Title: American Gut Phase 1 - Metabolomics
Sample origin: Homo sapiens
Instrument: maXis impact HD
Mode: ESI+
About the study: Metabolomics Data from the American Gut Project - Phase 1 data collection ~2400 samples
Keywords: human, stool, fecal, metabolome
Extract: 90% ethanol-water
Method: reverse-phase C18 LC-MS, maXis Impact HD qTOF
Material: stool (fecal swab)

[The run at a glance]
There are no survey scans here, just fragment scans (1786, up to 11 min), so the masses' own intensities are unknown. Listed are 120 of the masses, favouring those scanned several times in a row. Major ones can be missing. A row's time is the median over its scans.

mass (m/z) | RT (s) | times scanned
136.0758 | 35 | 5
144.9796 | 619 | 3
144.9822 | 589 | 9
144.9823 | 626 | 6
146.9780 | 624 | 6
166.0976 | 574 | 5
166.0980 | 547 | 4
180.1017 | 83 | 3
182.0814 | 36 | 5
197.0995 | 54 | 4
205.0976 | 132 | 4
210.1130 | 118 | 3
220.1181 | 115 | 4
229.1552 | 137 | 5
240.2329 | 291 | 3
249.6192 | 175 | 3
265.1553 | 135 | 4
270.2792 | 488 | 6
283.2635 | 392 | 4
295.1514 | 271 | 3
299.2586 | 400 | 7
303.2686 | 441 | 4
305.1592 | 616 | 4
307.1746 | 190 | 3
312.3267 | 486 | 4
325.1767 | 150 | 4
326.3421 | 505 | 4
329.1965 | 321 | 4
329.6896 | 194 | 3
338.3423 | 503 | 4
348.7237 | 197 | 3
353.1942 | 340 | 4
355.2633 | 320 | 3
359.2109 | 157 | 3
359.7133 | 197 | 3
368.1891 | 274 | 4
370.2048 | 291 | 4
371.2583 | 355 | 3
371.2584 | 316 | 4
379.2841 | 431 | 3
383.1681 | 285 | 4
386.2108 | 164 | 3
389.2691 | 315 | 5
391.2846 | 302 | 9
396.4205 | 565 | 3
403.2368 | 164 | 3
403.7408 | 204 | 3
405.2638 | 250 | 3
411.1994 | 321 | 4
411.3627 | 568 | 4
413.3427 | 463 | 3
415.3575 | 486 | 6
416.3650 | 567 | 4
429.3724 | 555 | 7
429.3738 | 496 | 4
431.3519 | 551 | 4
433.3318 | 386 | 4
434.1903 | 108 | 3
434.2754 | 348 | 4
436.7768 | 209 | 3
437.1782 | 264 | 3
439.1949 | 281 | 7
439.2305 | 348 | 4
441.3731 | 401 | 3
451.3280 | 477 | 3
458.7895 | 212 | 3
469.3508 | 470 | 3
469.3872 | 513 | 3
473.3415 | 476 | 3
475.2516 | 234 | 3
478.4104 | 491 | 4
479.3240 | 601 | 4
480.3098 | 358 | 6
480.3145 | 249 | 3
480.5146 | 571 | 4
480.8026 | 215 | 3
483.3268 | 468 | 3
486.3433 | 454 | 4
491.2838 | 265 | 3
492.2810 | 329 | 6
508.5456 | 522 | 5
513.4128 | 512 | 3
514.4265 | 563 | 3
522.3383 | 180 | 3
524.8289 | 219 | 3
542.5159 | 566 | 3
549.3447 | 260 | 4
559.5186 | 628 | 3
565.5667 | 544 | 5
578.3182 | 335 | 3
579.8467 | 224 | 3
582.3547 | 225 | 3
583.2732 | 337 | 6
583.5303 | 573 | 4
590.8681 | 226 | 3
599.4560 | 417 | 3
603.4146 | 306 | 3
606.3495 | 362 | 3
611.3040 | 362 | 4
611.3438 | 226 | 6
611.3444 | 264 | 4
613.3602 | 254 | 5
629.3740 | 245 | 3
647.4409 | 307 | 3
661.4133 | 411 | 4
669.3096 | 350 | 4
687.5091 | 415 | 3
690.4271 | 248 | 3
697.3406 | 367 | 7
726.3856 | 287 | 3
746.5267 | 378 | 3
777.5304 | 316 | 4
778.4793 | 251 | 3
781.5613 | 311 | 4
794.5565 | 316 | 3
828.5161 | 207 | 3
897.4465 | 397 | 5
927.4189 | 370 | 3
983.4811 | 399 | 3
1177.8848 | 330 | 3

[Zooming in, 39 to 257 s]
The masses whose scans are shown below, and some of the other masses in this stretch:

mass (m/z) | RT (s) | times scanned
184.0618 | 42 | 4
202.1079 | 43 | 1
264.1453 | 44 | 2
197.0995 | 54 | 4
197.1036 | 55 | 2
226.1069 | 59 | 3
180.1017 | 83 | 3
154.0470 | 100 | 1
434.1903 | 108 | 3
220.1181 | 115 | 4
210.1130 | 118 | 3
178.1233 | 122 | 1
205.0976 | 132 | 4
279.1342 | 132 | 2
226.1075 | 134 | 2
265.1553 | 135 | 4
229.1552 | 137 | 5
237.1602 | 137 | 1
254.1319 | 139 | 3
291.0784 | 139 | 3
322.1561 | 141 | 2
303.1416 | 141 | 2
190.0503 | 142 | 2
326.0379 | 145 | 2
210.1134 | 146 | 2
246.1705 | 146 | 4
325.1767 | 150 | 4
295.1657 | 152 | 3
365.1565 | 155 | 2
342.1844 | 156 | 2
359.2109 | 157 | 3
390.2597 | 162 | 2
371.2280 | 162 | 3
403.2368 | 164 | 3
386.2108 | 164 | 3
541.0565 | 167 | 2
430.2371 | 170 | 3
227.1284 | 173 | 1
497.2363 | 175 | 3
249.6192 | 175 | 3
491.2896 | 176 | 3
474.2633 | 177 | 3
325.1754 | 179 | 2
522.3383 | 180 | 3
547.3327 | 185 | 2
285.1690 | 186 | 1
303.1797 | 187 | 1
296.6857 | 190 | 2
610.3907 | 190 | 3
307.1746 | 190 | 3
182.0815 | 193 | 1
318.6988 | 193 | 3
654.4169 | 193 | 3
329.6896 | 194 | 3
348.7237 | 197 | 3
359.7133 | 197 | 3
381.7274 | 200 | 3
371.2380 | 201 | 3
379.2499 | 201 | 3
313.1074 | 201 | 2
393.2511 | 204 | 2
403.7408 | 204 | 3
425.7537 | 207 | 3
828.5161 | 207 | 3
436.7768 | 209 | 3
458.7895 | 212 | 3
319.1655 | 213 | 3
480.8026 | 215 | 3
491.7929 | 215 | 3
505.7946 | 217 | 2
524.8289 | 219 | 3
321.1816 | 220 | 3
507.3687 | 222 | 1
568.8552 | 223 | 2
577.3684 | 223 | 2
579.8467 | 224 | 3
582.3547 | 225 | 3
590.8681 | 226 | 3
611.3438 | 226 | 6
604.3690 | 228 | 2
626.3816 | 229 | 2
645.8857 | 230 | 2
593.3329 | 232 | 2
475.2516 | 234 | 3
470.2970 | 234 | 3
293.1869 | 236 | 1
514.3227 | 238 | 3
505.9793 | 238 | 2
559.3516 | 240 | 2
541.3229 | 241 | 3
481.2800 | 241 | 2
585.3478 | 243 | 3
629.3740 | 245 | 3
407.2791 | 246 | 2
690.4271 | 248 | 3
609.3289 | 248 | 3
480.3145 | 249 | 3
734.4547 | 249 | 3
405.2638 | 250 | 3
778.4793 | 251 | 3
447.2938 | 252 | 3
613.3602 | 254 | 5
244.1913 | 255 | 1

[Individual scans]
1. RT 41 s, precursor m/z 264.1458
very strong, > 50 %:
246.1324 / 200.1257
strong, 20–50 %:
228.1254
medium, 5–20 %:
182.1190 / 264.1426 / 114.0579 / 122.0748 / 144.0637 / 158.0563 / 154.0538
Best ion formula, uncertain: C11H22NO6+. A better scan would help confirm this.

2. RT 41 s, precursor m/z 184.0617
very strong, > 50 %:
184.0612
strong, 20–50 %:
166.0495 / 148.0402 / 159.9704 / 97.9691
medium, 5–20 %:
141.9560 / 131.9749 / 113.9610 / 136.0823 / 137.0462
Precursor loses 2 H2O to 148.0402.

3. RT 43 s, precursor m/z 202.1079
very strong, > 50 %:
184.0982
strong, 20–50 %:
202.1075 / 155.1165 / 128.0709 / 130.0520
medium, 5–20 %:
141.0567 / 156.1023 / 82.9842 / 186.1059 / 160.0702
Composition C9H16NO4+; not identified further.
Fragment ions:
- 202.1075: C9H16NO4+ (precursor)
- 184.0982: C9H14NO3+
- 156.1023: C8H14NO2+
- 128.0709: C6H10NO2+

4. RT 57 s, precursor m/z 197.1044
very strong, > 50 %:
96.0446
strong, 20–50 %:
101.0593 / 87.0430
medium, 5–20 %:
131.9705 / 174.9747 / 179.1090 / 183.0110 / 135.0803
Ranked ion formulas (unconfirmed): C8H13N4O2+ 0.09.

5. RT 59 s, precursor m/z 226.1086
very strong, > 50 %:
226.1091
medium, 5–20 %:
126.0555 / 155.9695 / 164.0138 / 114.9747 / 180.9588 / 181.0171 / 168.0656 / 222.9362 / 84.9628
Best ion formula, uncertain: C11H16NO4+. A better scan would help confirm this.

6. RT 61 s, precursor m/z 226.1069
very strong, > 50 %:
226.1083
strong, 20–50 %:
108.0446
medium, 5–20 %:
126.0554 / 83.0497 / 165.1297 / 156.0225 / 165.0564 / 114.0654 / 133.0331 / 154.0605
Best ion formula, uncertain: C11H16NO4+.

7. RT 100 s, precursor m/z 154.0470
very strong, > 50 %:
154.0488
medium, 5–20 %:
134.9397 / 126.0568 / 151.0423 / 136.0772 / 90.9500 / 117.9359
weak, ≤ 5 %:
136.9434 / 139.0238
Best ion formula, uncertain: C5H9NNaO3+. A better scan would help confirm this.

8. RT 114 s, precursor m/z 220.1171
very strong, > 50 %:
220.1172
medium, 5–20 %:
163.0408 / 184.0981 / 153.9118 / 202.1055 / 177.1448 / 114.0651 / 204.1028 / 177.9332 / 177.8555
Composition C9H18NO5+; not identified further. A better scan would help confirm this.

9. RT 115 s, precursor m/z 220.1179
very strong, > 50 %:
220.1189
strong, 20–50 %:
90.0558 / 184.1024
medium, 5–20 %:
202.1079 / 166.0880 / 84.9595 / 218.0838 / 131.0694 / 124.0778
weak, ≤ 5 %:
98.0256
Tentatively pantothenic acid, CC(C)(CO)C(O)C(=O)NCCC(=O)O or a related isomer (C9H17NO5, [M+H]+).

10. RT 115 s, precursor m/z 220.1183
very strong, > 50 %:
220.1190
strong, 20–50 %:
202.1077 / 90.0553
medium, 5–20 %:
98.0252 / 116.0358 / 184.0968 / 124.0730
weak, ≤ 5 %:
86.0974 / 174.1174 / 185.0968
[M+H]+ of C9H17NO5, probably pantothenic acid, CC(C)(CO)C(O)C(=O)NCCC(=O)O. Class: Organooxygen compounds. A better scan would help confirm this.
Ranked candidates for C9H17NO5 [M+H]+:
- pantothenic acid, CC(C)(CO)C(O)C(=O)NCCC(=O)O (86%)
- not listed (14%)
Fragment ions:
- 220.1190: C9H18NO5+ (precursor)
- 202.1077: C9H16NO4+
- 184.0968: C9H14NO3+
- 90.0553: C3H8NO2+
- 86.0974: C5H12N+

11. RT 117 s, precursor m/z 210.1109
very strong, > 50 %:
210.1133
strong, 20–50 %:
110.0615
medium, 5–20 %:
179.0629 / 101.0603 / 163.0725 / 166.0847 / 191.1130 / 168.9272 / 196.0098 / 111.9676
Best ion formula, uncertain: C11H16NO3+. A better scan would help confirm this.

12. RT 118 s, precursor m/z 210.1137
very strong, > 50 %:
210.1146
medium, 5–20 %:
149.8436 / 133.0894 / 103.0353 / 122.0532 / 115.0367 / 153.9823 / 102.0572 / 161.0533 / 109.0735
Composition C11H16NO3+; not identified further. A better scan would help confirm this.

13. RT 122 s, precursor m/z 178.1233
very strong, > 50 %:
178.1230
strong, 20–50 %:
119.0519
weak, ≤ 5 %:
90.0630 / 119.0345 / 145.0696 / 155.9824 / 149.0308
Composition C11H16NO+; not identified further. A better scan would help confirm this.

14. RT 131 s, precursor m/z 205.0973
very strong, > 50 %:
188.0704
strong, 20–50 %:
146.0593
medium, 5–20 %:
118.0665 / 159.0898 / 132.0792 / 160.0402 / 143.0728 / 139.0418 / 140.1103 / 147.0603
[M+H]+ of C11H12N2O2, probably Tryptophan, NC(Cc1c[nH]c2ccccc12)C(=O)O. Class: Indoles and derivatives.
Ranked candidates for C11H12N2O2 [M+H]+:
- Tryptophan, NC(Cc1c[nH]c2ccccc12)C(=O)O (88%)
- not listed (12%)
Fragment ions:
- 188.0704: C11H10NO2+
- 160.0402: C9H6NO2+
- 143.0728: C10H9N+•
- 118.0665: C8H8N+

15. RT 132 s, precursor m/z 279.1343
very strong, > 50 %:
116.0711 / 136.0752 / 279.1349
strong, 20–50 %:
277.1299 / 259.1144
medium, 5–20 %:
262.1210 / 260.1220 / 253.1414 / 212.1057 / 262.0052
Tentatively tyrosyl-proline, NC(Cc1ccc(O)cc1)C(=O)N1CCCC1C(=O)O or a related isomer (C14H18N2O4, [M+H]+). Class: Carboxylic acids and derivatives.
Ranked candidates for C14H18N2O4 [M+H]+:
- tyrosyl-proline, NC(Cc1ccc(O)cc1)C(=O)N1CCCC1C(=O)O (36%)
- not listed (64%)
Fragment ions:
- 279.1349: C14H19N2O4+ (precursor)
- 212.1057: C11H16O4+•
- 136.0752: C8H10NO+
- 116.0711: C5H10NO2+

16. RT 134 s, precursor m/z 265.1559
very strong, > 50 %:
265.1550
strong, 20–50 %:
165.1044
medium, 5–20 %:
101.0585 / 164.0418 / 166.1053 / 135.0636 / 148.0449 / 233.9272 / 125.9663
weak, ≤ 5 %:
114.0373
Best ion formula, uncertain: C14H21N2O3+. A better scan would help confirm this.

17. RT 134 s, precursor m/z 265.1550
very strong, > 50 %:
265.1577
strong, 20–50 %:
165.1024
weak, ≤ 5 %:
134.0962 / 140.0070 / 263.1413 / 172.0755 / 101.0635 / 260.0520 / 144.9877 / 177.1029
Ranked ion formulas (unconfirmed): C14H21N2O3+ 0.16. By mass alone: 134.0962 C9H12N+.

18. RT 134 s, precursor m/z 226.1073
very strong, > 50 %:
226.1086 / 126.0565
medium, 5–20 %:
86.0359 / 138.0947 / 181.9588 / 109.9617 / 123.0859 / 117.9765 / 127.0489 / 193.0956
Best ion formula, uncertain: C11H16NO4+. A better scan would help confirm this.

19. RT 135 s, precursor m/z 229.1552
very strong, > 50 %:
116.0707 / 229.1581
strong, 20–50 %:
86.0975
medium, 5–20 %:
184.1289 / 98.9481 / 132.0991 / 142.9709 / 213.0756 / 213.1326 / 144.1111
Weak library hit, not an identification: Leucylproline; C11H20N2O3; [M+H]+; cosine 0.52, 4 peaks. By mass alone: 116.0707 C5H10NO2+, 86.0975 C5H12N+.

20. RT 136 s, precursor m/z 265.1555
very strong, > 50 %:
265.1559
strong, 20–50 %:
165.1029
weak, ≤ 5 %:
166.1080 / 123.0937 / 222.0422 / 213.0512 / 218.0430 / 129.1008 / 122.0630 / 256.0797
C14H21N2O3+; most likely C14H20N2O3 as [M+H]+. No structure assigned. A better scan would help confirm this.
Fragment ions:
- 265.1559: C14H21N2O3+ (precursor)
- 165.1029: C9H13N2O+

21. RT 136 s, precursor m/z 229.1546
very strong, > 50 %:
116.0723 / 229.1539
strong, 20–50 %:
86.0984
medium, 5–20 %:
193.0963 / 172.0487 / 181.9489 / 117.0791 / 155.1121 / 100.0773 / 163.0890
C11H21N2O3+; most likely C11H20N2O3 as [M+H]+. No structure assigned. Some main peaks are unassigned, so the spectrum may be mixed.

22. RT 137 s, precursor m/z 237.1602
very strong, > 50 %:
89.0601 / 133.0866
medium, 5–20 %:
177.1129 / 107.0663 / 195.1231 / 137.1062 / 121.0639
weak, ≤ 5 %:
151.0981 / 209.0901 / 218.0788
Best ion formula, uncertain: C13H21N2O2+. A better scan would help confirm this.

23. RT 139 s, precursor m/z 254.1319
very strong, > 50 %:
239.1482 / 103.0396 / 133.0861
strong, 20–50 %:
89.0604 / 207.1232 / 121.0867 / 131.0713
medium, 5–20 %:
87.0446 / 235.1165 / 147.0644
Unknown.

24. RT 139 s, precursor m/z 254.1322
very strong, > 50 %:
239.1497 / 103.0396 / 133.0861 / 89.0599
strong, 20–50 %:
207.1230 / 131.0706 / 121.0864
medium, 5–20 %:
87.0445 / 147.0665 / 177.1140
Unassigned.

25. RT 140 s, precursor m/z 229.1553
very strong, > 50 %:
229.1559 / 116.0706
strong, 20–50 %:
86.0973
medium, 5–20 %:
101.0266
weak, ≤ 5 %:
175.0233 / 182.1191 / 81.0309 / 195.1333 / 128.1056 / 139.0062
C11H21N2O3+; most likely C11H20N2O3 as [M+H]+. No structure assigned. Class: Carboxylic acids and derivatives. A better scan would help confirm this.
Ranked candidates for C11H20N2O3 [M+H]+:
- H-Ile-Pro-OH, CCC(C)C(N)C(=O)N1CCCC1C(=O)O (17%)
- Leucylproline, CC(C)CC(N)C(=O)N1CCCC1C(=O)O (13%)
- not listed (70%)
Fragment ions:
- 229.1559: C11H21N2O3+ (precursor)
- 182.1191: C10H16NO2+
- 116.0706: C5H10NO2+
- 86.0973: C5H12N+

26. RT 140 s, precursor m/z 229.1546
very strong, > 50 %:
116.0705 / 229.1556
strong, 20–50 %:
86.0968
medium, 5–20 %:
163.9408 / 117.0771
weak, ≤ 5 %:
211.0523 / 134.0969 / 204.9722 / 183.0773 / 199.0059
C11H21N2O3+; most likely C11H20N2O3 as [M+H]+. No structure assigned. Class: Carboxylic acids and derivatives. A better scan would help confirm this.
Ranked candidates for C11H20N2O3 [M+H]+:
- H-Ile-Pro-OH, CCC(C)C(N)C(=O)N1CCCC1C(=O)O (17%)
- Leucylproline, CC(C)CC(N)C(=O)N1CCCC1C(=O)O (13%)
- not listed (70%)
Fragment ions:
- 229.1556: C11H21N2O3+ (precursor)
- 116.0705: C5H10NO2+
- 86.0968: C5H12N+

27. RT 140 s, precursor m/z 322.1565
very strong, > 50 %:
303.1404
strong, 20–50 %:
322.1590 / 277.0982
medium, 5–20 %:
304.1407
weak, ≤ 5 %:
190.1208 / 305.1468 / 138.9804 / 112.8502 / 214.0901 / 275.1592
Best ion formula, uncertain: C19H20N3O2+.

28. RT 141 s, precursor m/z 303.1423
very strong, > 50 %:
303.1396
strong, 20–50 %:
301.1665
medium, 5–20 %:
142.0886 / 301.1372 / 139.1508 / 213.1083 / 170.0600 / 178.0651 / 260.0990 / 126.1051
Unknown.

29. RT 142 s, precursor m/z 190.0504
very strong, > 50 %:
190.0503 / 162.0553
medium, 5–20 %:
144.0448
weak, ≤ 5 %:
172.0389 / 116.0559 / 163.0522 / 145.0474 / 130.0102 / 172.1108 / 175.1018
C10H8NO3+; most likely C10H7NO3 as [M+H]+. No structure assigned. A better scan would help confirm this.
Ranked candidates for C10H7NO3 [M+H]+:
- Kynurenic acid, O=C(O)c1cc(=O)c2ccccc2[nH]1 (28%)
- 8-hydroxy-2-quinolinecarboxylic acid, O=C(O)c1ccc2cccc(O)c2n1 (8%)
- not listed (64%)
Fragment ions:
- 190.0503: C10H8NO3+ (precursor)
- 172.0389: C10H6NO2+
- 162.0553: C9H8NO2+
- 144.0448: C9H6NO+

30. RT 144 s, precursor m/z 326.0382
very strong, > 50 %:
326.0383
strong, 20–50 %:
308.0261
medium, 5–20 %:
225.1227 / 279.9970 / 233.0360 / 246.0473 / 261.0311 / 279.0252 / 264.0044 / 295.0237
Best ion formula, uncertain: C11H12N5O3S2+.

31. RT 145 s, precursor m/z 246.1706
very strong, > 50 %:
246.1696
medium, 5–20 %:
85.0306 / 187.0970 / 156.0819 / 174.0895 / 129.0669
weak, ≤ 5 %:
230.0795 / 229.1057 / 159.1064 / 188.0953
Best ion formula, uncertain: C12H24NO4+. A better scan would help confirm this.

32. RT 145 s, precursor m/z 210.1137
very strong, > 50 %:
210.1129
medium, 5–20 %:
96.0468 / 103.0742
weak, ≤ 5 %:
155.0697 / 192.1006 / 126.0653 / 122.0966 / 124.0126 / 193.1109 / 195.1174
Best ion formula, uncertain: C11H16NO3+. A better scan would help confirm this.

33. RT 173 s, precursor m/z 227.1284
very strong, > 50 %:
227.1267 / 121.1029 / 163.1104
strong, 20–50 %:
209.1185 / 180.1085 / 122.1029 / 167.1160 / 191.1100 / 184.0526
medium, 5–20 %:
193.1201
Precursor loses H2O to 209.1185.

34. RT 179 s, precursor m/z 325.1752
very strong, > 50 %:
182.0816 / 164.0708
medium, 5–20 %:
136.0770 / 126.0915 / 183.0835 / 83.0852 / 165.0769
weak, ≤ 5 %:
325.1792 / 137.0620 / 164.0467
Best ion formula, uncertain: C16H25N2O5+. Another ion of the same compound would help confirm this.
Fragment ions:
- 325.1792: C16H25N2O5+ (precursor)
- 182.0816: C9H12NO3+
- 164.0708: C9H10NO2+
- 136.0770: C8H10NO+
- 126.0915: C7H12NO+
- 83.0852: C6H11+

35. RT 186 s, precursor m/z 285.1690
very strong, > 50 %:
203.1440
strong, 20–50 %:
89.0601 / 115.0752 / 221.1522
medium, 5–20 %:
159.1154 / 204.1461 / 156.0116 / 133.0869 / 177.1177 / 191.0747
Composition C15H25O5+; not identified further.
Fragment ions:
- 203.1440: C14H19O+
- 133.0869: C6H13O3+
- 115.0752: C6H11O2+
- 89.0601: C4H9O2+

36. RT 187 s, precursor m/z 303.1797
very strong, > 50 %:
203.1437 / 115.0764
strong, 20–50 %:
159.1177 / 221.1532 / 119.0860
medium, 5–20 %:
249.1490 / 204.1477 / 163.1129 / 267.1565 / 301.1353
C15H27O6+; most likely C15H26O6 as [M+H]+. No structure assigned.
Fragment ions:
- 249.1490: C15H21O3+
- 221.1532: C14H21O2+
- 203.1437: C14H19O+
- 163.1129: C11H15O+
- 159.1177: C12H15+
- 119.0860: C9H11+
- 115.0764: C6H11O2+

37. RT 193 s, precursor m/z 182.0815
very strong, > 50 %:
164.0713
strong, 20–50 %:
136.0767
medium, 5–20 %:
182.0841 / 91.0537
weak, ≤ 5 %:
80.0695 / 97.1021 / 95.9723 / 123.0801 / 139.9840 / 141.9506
Composition C9H12NO3+; not identified further.
Fragment ions:
- 164.0713: C9H10NO2+
- 136.0767: C8H10NO+
- 91.0537: C7H7+

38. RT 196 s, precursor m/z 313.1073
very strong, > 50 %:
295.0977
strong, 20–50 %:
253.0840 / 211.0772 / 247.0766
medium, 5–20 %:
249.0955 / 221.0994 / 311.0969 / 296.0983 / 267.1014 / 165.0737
Composition C18H17O5+; not identified further.
Fragment ions:
- 295.0977: C18H15O4+
- 267.1014: C17H15O3+
- 247.0766: C17H11O2+
- 211.0772: C14H11O2+

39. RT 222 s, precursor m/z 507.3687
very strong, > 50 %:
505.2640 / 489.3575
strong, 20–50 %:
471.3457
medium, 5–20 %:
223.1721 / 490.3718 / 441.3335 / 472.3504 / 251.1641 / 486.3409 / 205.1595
Best ion formula, uncertain: C30H51O6+. Some main peaks are unassigned, so the spectrum may be mixed.

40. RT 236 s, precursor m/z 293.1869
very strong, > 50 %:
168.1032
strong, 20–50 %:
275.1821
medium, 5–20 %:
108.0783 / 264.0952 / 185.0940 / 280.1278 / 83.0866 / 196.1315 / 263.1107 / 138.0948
Best ion formula, uncertain: C16H25N2O3+.
Fragment ions:
- 168.1032: C9H14NO2+
- 83.0866: C6H11+

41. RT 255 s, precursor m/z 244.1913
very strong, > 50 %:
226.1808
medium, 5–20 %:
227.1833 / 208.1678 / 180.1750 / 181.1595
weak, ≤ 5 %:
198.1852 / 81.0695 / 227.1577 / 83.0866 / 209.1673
C13H26NO3+; most likely C13H25NO3 as [M+H]+. No structure assigned. Class: Fatty Acyls.
Ranked candidates for C13H25NO3 [M+H]+:
- 13-amino-13-oxotridecanoic acid, NC(=O)CCCCCCCCCCCC(=O)O (in silico) (21%)
- not listed (79%)
Fragment ions:
- 226.1808: C13H24NO2+
- 198.1852: C12H24NO+
- 181.1595: C12H21O+
- 180.1750: C12H22N+

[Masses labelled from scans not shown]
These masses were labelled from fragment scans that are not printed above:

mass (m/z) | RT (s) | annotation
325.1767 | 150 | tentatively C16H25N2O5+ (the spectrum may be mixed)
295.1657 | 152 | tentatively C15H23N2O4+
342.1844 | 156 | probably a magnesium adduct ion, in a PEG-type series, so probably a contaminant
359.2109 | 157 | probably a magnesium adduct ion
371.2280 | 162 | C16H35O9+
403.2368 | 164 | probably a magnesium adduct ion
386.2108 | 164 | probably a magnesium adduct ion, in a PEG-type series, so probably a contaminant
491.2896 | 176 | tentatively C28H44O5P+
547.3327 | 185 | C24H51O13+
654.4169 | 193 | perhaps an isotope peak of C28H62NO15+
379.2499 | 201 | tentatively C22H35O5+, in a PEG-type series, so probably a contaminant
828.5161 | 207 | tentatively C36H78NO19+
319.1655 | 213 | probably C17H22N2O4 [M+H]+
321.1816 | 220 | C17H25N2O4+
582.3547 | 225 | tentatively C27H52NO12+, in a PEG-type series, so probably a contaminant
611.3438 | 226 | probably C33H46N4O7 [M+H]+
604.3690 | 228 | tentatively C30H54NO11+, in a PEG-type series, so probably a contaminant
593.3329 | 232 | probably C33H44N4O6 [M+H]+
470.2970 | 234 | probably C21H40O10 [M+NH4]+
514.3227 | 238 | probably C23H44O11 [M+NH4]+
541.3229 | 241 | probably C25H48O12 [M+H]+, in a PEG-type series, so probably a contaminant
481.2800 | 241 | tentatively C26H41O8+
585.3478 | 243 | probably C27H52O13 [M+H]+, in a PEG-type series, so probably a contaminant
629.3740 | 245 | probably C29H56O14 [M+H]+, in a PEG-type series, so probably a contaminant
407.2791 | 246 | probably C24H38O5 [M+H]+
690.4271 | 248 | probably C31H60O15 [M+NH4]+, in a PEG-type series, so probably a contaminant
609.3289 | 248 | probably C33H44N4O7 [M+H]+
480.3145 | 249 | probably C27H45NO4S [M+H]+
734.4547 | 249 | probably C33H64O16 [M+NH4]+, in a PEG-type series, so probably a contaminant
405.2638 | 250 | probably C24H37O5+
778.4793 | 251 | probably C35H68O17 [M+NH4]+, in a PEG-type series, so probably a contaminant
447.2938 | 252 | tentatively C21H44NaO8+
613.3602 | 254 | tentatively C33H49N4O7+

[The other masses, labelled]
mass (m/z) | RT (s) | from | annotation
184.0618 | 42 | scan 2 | no label
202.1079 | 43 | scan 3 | C9H16NO4+
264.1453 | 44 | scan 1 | tentatively C11H22NO6+
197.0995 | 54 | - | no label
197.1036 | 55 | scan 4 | no label
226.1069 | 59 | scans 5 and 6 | tentatively C11H16NO4+
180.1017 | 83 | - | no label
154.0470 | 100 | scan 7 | tentatively C5H9NNaO3+
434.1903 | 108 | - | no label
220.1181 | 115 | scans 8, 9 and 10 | likely pantothenic acid, C9H17NO5 [M+H]+
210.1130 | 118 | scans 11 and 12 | tentatively C11H16NO3+
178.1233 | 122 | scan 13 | probably C11H16NO+
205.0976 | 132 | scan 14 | likely Tryptophan, C11H12N2O2 [M+H]+
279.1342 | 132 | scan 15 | tentatively tyrosyl-proline or an isomer, C14H18N2O4 [M+H]+
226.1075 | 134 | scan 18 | tentatively C11H16NO4+
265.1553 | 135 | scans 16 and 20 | probably C14H20N2O3 [M+H]+
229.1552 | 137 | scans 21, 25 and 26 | probably C11H20N2O3 [M+H]+ (the spectrum may be mixed)
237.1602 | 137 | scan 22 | tentatively C13H21N2O2+
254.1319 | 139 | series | likely an ethoxylated polymer, one of a series with steps of C2H4O
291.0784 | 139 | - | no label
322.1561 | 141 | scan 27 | tentatively C19H20N3O2+
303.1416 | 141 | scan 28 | no label
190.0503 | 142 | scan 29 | probably C10H7NO3 [M+H]+
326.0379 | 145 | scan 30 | tentatively C11H12N5O3S2+
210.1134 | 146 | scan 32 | tentatively C11H16NO3+
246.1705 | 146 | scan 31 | tentatively C12H24NO4+
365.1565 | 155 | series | likely an ethoxylated polymer, one of a series with steps of C2H4O
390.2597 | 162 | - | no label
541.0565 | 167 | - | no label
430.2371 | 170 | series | likely an ethoxylated polymer, one of a series with steps of C2H4O
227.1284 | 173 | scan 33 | no label
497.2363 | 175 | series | likely an ethoxylated polymer, one of a series with steps of C2H4O
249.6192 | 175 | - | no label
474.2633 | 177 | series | likely an ethoxylated polymer, one of a series with steps of C2H4O
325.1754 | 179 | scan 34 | tentatively C16H25N2O5+
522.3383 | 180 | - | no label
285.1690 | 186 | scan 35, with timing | probably [M+H-H2O]+ of the molecule that gives 303.1797 (C15H26O6)
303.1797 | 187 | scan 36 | probably C15H26O6 [M+H]+
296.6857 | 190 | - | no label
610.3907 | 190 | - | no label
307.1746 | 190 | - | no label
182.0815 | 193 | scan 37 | C9H12NO3+
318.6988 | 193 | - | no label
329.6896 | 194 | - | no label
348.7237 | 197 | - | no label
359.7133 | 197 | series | likely an ethoxylated polymer, one of a series with steps of C2H4O
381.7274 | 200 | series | likely an ethoxylated polymer, one of a series with steps of C2H4O
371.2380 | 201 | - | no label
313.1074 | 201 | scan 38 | C18H17O5+
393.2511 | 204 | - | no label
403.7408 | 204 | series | likely an ethoxylated polymer, one of a series with steps of C2H4O
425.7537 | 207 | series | likely an ethoxylated polymer, one of a series with steps of C2H4O
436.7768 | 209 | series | likely an ethoxylated polymer, one of a series with steps of C2H4O
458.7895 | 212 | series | likely an ethoxylated polymer, one of a series with steps of C2H4O
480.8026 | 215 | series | likely an ethoxylated polymer, one of a series with steps of C2H4O
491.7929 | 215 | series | likely an ethoxylated polymer, one of a series with steps of C2H4O
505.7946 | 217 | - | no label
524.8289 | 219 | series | likely an ethoxylated polymer, one of a series with steps of C2H4O
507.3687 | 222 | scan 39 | tentatively C30H51O6+ (the spectrum may be mixed)
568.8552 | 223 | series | likely an ethoxylated polymer, one of a series with steps of C2H4O
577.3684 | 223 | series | likely an ethoxylated polymer, one of a series with steps of C2H4O
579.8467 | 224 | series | likely an ethoxylated polymer, one of a series with steps of C2H4O
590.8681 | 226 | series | likely an ethoxylated polymer, one of a series with steps of C2H4O
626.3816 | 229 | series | likely an ethoxylated polymer, one of a series with steps of C2H4O
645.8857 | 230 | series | likely an ethoxylated polymer, one of a series with steps of C2H4O
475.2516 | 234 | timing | probably [M+Na]+ of the molecule that gives 470.2970 (C21H40O10)
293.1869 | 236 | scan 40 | tentatively C16H25N2O3+
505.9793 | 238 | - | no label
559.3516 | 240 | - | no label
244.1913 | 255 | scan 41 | probably C13H25NO3 [M+H]+

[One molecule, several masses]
- At 187 s, 2 masses probably come from one molecule, C15H26O6: 303.1797 [M+H]+ and 285.1690 [M+H-H2O]+.
- At 234 s, 2 masses probably come from one molecule, C21H40O10: 470.2970 [M+NH4]+ and 475.2516 [M+Na]+.